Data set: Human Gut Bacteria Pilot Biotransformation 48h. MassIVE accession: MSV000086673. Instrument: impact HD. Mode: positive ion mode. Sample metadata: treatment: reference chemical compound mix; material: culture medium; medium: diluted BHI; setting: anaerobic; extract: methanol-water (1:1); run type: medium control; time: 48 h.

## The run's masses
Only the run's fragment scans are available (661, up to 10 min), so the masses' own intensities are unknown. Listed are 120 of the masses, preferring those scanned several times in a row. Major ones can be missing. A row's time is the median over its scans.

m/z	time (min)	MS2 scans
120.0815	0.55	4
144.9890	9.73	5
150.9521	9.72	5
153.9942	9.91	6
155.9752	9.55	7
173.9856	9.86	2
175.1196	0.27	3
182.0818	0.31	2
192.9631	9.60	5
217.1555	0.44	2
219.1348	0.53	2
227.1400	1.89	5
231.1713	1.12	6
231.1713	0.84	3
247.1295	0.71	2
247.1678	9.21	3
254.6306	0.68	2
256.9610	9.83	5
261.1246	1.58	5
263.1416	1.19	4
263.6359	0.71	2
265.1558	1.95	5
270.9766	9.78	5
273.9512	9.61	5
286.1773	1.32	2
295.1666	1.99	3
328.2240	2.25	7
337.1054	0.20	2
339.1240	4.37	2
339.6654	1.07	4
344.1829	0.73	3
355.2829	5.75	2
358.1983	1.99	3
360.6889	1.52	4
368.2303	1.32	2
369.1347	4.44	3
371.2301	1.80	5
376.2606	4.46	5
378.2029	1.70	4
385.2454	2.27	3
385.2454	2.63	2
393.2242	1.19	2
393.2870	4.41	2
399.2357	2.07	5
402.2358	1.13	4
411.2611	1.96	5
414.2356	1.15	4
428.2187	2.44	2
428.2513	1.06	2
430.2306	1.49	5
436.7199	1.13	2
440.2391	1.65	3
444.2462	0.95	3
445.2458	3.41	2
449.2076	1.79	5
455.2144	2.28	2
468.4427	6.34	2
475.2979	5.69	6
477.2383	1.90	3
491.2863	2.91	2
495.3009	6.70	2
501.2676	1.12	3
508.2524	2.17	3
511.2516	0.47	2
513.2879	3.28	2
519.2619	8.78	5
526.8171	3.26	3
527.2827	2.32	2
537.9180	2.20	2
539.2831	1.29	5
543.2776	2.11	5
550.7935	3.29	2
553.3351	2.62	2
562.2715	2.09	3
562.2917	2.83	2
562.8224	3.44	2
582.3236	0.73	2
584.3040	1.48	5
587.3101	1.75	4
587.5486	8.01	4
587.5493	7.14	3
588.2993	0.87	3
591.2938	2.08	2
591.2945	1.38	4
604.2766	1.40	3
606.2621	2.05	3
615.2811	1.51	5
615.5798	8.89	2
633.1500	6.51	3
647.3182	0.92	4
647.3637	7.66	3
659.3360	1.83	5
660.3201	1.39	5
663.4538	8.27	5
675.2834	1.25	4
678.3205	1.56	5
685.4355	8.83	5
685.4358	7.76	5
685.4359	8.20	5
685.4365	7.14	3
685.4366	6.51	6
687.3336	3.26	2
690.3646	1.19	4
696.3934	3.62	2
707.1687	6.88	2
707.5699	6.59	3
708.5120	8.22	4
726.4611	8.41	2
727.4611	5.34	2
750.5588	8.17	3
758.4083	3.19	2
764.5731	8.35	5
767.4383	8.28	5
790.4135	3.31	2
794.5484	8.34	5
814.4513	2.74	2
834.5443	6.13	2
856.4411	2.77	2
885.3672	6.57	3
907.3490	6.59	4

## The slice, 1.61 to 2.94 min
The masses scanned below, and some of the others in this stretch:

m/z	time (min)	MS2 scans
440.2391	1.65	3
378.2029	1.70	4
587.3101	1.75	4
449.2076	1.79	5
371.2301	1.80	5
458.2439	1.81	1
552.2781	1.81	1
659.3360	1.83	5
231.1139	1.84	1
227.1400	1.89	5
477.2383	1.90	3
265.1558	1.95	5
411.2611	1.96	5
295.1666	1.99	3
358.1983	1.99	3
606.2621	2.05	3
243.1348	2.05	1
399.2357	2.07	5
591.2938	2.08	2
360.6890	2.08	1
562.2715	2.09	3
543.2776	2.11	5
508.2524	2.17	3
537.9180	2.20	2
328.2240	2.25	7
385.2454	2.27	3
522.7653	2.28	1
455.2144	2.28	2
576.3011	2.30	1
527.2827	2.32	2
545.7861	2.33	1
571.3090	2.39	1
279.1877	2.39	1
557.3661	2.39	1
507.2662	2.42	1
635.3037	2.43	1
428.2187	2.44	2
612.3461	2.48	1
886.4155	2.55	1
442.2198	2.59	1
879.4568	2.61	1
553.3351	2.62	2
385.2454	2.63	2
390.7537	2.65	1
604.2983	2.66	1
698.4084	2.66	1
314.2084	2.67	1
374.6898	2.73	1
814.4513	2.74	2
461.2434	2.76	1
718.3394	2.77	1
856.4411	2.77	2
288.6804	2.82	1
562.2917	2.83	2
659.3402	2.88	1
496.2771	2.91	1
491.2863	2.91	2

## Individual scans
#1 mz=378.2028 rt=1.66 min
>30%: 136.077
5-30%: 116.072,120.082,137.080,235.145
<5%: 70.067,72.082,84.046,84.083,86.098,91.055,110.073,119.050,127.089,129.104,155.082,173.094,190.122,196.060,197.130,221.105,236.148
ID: Likely Tyr-Val-Pro, CC(C)C(NC(=O)C(N)Cc1ccc(O)cc1)C(=O)N1CCCC1C(=O)O or a close isomer (C19H27N3O5, [M+H]+). (p = 0.78) Class: Carboxylic acids and derivatives.

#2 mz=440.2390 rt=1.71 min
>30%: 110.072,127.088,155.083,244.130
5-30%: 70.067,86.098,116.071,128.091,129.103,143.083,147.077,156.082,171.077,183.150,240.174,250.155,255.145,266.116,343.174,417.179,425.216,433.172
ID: Small ions: 155.083 C7H11N2O2+, 143.083 C6H11N2O2+, 127.088 C6H11N2O+, 116.071 C5H10NO2+, 110.072 C5H8N3+. No confident formula. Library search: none.

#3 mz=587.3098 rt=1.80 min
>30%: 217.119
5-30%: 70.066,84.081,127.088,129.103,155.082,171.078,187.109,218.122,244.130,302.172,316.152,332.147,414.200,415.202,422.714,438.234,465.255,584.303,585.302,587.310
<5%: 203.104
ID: Small ions: 171.078 C7H11N2O3+, 129.103 C6H13N2O+, 127.088 C6H11N2O+, 84.081 C5H10N+, 70.066 C4H8N+. No confident formula. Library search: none.

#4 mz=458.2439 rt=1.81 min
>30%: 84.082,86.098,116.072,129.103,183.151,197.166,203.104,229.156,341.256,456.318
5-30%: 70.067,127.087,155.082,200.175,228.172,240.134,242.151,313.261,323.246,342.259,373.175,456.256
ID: Small ions: 155.082 C7H11N2O2+, 129.103 C6H13N2O+, 116.072 C5H10NO2+, 86.098 C5H12N+. No confident formula. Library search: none.

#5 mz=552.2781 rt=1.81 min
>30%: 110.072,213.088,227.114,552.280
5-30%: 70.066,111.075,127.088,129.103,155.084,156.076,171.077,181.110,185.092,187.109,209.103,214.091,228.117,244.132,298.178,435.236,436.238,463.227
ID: Ion C24H38N7O8+, likely [M+H]+ of C24H37N7O8; structure open. (p = 0.74)

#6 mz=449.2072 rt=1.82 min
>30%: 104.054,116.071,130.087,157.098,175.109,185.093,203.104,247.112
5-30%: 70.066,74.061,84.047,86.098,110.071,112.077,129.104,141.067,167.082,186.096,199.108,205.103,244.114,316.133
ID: Tentatively CSCCC(NC(=O)C(NC(=O)C(N)C(C)O)C(C)O)C(=O)N1CCCC1C(=O)O or a related isomer (C18H32N4O7S, [M+H]+). (p = 0.59) Class: Carboxylic acids and derivatives.

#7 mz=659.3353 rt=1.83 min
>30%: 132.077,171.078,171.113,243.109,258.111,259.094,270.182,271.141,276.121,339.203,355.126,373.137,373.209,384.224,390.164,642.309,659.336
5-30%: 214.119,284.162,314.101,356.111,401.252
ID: Losses from the precursor: NH3 to 642.309. Small ions: 171.078 C7H11N2O3+. No confident formula. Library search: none.

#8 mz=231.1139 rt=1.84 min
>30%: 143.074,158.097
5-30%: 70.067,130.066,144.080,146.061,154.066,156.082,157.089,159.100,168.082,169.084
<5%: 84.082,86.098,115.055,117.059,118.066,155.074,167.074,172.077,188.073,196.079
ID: Neutral formula C13H14N2O2 ([M+H]+); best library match Tetrahydroharman-3-carboxylic acid, SMILES CC1NC(C(=O)O)Cc2c1[nH]c1ccccc21.

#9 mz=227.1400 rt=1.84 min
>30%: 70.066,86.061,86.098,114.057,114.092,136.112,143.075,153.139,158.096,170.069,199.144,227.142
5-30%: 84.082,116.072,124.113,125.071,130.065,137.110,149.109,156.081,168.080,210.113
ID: Tentatively cyclo(L-Leu-L-4-Hyp), CC(C)CC1NC(=O)C2CC(O)CN2C1=O or a related isomer (C11H18N2O3, [M+H]+). A better scan would help confirm this. (p = 0.52).
Candidates for C11H18N2O3 [M+H]+, with the chance of each:
  cyclo(L-Leu-L-4-Hyp), CC(C)CC1NC(=O)C2CC(O)CN2C1=O, p=22%
  cyclo(2-Hydroxy-Pro-Leu), CC(C)CC1NC(=O)C2(O)CCCN2C1=O, p=19%
  Staphyloamide A, CCC(C)C1NC(=O)C2(O)CCCN2C1=O, p=9%
  CCC(C)C1NC(=O)C2CC(O)CN2C1=O, p=3%
  not listed, p=47%

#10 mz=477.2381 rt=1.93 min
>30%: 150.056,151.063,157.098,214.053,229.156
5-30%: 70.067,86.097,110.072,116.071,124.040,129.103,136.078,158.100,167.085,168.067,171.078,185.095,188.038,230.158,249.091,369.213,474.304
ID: Ion C20H37N4O7S+, likely [M+H]+ of C20H36N4O7S; structure open. (p = 0.85)

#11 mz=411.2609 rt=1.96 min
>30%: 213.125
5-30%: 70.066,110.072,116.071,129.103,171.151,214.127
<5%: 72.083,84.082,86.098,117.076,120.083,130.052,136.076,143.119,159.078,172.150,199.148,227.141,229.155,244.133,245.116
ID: Likely CC(C)C(N)C(=O)NC(C(=O)N1CCCC1C(=O)N1CCCC1C(=O)O)C(C)C or a close isomer (C20H34N4O5, [M+H]+). (p = 0.73)

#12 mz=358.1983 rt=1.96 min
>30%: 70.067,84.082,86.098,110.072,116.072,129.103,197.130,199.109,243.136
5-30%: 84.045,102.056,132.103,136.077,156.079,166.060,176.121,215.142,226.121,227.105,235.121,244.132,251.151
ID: Ion C16H28N3O6+, likely [M+H]+ of C16H27N3O6; structure open. (p = 0.99) Class: Carboxylic acids and derivatives.

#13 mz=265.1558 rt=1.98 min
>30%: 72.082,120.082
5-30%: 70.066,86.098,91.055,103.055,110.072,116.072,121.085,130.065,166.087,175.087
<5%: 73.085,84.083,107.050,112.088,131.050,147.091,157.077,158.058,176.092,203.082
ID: Ion C14H21N2O3+, likely [M+H]+ of C14H20N2O3; structure open. (p = 0.86). Class: Carboxylic acids and derivatives. A better scan would help confirm this.
Candidates for C14H20N2O3 [M+H]+, with the chance of each:
  Valylphenylalanine, CC(C)C(N)C(=O)NC(Cc1ccccc1)C(=O)O, p=12%
  not listed, p=88%

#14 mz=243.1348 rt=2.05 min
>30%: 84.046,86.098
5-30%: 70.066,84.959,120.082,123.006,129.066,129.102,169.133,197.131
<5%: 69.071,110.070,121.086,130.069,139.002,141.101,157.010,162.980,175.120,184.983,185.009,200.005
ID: Losses from the precursor: CH2O2 to 197.131. Tentative composition C11H19N2O4+. (p = 0.90)

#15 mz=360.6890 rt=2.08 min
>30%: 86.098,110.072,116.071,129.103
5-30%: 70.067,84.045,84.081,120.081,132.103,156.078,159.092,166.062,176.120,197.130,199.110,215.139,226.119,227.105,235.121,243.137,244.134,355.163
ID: Small ions: 156.078 C6H10N3O2+, 129.103 C6H13N2O+, 116.071 C5H10NO2+, 84.081 C5H10N+, 84.045 C4H6NO+. No confident formula. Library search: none.

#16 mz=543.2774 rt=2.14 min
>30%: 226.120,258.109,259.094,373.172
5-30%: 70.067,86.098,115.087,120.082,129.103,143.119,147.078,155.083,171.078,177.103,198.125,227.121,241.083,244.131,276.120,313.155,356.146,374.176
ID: Ion C23H39N6O9+, likely [M+H]+ of C23H38N6O9; structure open. (p = 0.93)

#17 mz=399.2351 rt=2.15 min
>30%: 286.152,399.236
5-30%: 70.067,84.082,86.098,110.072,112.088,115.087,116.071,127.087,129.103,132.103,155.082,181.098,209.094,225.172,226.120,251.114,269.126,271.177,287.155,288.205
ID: Ion C17H31N6O5+, likely [M+H]+ of C17H30N6O5; structure open. (p = 0.75)

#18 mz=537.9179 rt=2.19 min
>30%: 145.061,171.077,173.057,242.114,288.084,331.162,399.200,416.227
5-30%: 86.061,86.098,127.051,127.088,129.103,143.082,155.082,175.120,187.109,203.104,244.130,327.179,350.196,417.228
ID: Small ions: 173.057 C6H9N2O4+, 171.077 C7H11N2O3+, 145.061 C5H9N2O3+, 143.082 C6H11N2O2+, 86.061 C4H8NO+. No confident formula. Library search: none.

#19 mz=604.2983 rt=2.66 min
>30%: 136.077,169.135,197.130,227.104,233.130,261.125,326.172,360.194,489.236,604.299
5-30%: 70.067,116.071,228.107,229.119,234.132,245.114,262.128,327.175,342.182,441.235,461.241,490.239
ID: Likely beta-casochemotide-1, CC(C)C(NC(=O)C1CCCN1C(=O)C(N)Cc1ccc(O)cc1)C(=O)NC(CCC(=O)O)C(=O)N1CCCC1C(=O)O or a close isomer (C29H41N5O9, [M+H]+). (p = 0.73) Class: Polypeptides.

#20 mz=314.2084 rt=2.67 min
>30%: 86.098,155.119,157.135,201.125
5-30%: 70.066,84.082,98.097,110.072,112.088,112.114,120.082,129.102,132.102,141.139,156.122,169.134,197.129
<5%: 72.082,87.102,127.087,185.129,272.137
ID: Small ions: 157.135 C8H17N2O+, 155.119 C8H15N2O+, 110.072 C5H8N3+, 98.097 C6H12N+, 86.098 C5H12N+. Ranked ion formulas (unconfirmed): C15H28N3O4+, score 0.27. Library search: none.

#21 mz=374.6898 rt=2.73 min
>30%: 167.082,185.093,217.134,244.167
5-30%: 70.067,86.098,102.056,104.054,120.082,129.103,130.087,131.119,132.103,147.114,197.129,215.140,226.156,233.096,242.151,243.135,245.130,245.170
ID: Small ions: 167.082 C8H11N2O2+, 147.114 C6H15N2O2+, 130.087 C6H12NO2+, 129.103 C6H13N2O+, 86.098 C5H12N+. No confident formula. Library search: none.

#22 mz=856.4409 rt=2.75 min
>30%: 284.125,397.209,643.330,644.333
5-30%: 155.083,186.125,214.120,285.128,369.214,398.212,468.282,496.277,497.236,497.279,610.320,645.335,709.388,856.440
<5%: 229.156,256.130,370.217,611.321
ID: Ion C37H62N9O14+, likely [M+H]+ of C37H61N9O14; structure open. (p = 0.85). Class: Carboxylic acids and derivatives.
Candidates for C37H61N9O14 [M+H]+, with the chance of each:
  CCC(C)C(NC(=O)C(CCC(=O)O)NC(=O)CNC(=O)C1CCCN1C(=O)C(NC(=O)C(N)CC(N)=O)C(C)C)C(=O)NC(C(=O)NC(CCC(=O)O)C(=O)O)C(C)C (in silico), p=7%
  CC(C)CC(NC(=O)C(CCC(=O)O)NC(=O)CNC(=O)C1CCCN1C(=O)C(NC(=O)C(N)CC(N)=O)C(C)C)C(=O)NC(C(=O)NC(CCC(=O)O)C(=O)O)C(C)C (in silico), p=4%
  not listed, p=89%

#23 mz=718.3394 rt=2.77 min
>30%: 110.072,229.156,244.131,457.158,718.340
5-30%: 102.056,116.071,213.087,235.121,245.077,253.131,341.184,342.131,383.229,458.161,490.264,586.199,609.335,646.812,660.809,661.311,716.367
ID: Small ions: 116.071 C5H10NO2+, 110.072 C5H8N3+, 102.056 C4H8NO2+. No confident formula. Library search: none.

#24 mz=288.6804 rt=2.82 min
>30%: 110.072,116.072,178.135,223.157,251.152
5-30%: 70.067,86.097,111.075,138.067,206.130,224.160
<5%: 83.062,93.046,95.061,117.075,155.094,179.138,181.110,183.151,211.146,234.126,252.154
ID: Small ions: 86.097 C5H12N+. No confident formula. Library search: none.

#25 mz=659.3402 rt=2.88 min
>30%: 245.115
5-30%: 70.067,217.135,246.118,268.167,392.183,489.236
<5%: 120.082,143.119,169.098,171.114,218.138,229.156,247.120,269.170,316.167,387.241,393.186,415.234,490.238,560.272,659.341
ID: Likely CC(NC(=O)C(N)C(C)C)C(=O)N1CCCC1C(=O)NC(Cc1ccccc1)C(=O)N1CCCC1C(=O)NC(CCC(=O)O)C(=O)O or a close isomer (C32H46N6O9, [M+H]+). (p = 0.80) Class: Carboxylic acids and derivatives.

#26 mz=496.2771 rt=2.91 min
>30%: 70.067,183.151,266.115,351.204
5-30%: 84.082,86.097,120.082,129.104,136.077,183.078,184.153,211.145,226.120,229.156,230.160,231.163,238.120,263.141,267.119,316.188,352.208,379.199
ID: Ion C23H38N5O7+, likely [M+H]+ of C23H37N5O7; structure open. (p = 0.79).
Candidates for C23H37N5O7 [M+H]+, with the chance of each:
  CCC(C)C(NC(=O)C1CCCN1C(=O)CNC(=O)C1CCC(=O)N1)C(=O)NC(C(=O)O)C(C)C (in silico), p=9%
  CC(C)CC(NC(=O)C1CCCN1C(=O)CNC(=O)C1CCC(=O)N1)C(=O)NC(C(=O)O)C(C)C (in silico), p=3%
  not listed, p=88%

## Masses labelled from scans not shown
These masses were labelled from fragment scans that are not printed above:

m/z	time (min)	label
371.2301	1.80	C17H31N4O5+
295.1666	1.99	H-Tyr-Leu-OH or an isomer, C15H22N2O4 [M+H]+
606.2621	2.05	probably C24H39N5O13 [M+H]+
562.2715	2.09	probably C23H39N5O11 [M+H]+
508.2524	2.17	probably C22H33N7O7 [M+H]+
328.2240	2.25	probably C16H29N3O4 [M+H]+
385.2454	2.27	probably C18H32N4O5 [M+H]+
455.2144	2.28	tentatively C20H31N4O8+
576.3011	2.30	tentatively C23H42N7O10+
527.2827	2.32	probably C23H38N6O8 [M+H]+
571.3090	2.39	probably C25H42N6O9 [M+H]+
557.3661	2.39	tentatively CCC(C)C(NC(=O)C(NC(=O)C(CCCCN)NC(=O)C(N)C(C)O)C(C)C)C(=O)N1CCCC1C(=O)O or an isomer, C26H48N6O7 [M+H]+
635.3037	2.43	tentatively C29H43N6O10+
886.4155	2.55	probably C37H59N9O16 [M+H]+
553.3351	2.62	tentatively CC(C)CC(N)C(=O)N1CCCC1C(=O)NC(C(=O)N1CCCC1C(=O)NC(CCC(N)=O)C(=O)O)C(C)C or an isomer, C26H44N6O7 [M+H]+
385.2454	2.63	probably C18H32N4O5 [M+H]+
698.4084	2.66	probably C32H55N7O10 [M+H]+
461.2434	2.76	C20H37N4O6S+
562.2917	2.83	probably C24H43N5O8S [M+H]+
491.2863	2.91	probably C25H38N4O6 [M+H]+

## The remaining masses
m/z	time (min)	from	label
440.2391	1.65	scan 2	unknown
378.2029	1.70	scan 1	likely Tyr-Val-Pro or an isomer, C19H27N3O5 [M+H]+
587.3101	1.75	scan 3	unknown
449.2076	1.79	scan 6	tentatively CSCCC(NC(=O)C(NC(=O)C(N)C(C)O)C(C)O)C(=O)N1CCCC1C(=O)O or an isomer, C18H32N4O7S [M+H]+
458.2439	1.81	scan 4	unknown
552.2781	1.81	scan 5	probably C24H37N7O8 [M+H]+
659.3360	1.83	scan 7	unknown
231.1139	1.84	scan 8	putatively Tetrahydroharman-3-carboxylic acid, C13H14N2O2 [M+H]+
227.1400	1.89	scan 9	tentatively cyclo(L-Leu-L-4-Hyp) or an isomer, C11H18N2O3 [M+H]+
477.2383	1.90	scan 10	probably C20H36N4O7S [M+H]+
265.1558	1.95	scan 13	probably C14H20N2O3 [M+H]+
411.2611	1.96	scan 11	likely CC(C)C(N)C(=O)NC(C(=O)N1CCCC1C(=O)N1CCCC1C(=O)O)C(C)C or an isomer, C20H34N4O5 [M+H]+
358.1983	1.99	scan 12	probably C16H27N3O6 [M+H]+
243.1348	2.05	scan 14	tentatively C11H19N2O4+
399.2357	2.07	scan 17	probably C17H30N6O5 [M+H]+
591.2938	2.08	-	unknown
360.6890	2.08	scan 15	unknown
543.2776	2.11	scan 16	probably C23H38N6O9 [M+H]+
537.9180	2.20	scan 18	unknown
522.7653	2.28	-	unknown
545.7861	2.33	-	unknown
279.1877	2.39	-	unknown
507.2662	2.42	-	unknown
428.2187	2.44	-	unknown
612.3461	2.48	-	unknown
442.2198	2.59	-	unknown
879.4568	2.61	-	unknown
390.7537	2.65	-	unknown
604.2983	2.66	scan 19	likely beta-casochemotide-1 or an isomer, C29H41N5O9 [M+H]+
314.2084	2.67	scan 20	unknown
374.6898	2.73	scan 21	unknown
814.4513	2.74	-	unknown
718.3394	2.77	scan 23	unknown
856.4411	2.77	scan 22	probably C37H61N9O14 [M+H]+
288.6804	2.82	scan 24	unknown
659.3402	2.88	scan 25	likely CC(NC(=O)C(N)C(C)C)C(=O)N1CCCC1C(=O)NC(Cc1ccccc1)C(=O)N1CCCC1C(=O)NC(CCC(=O)O)C(=O)O or an isomer, C32H46N6O9 [M+H]+
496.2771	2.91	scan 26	probably C23H37N5O7 [M+H]+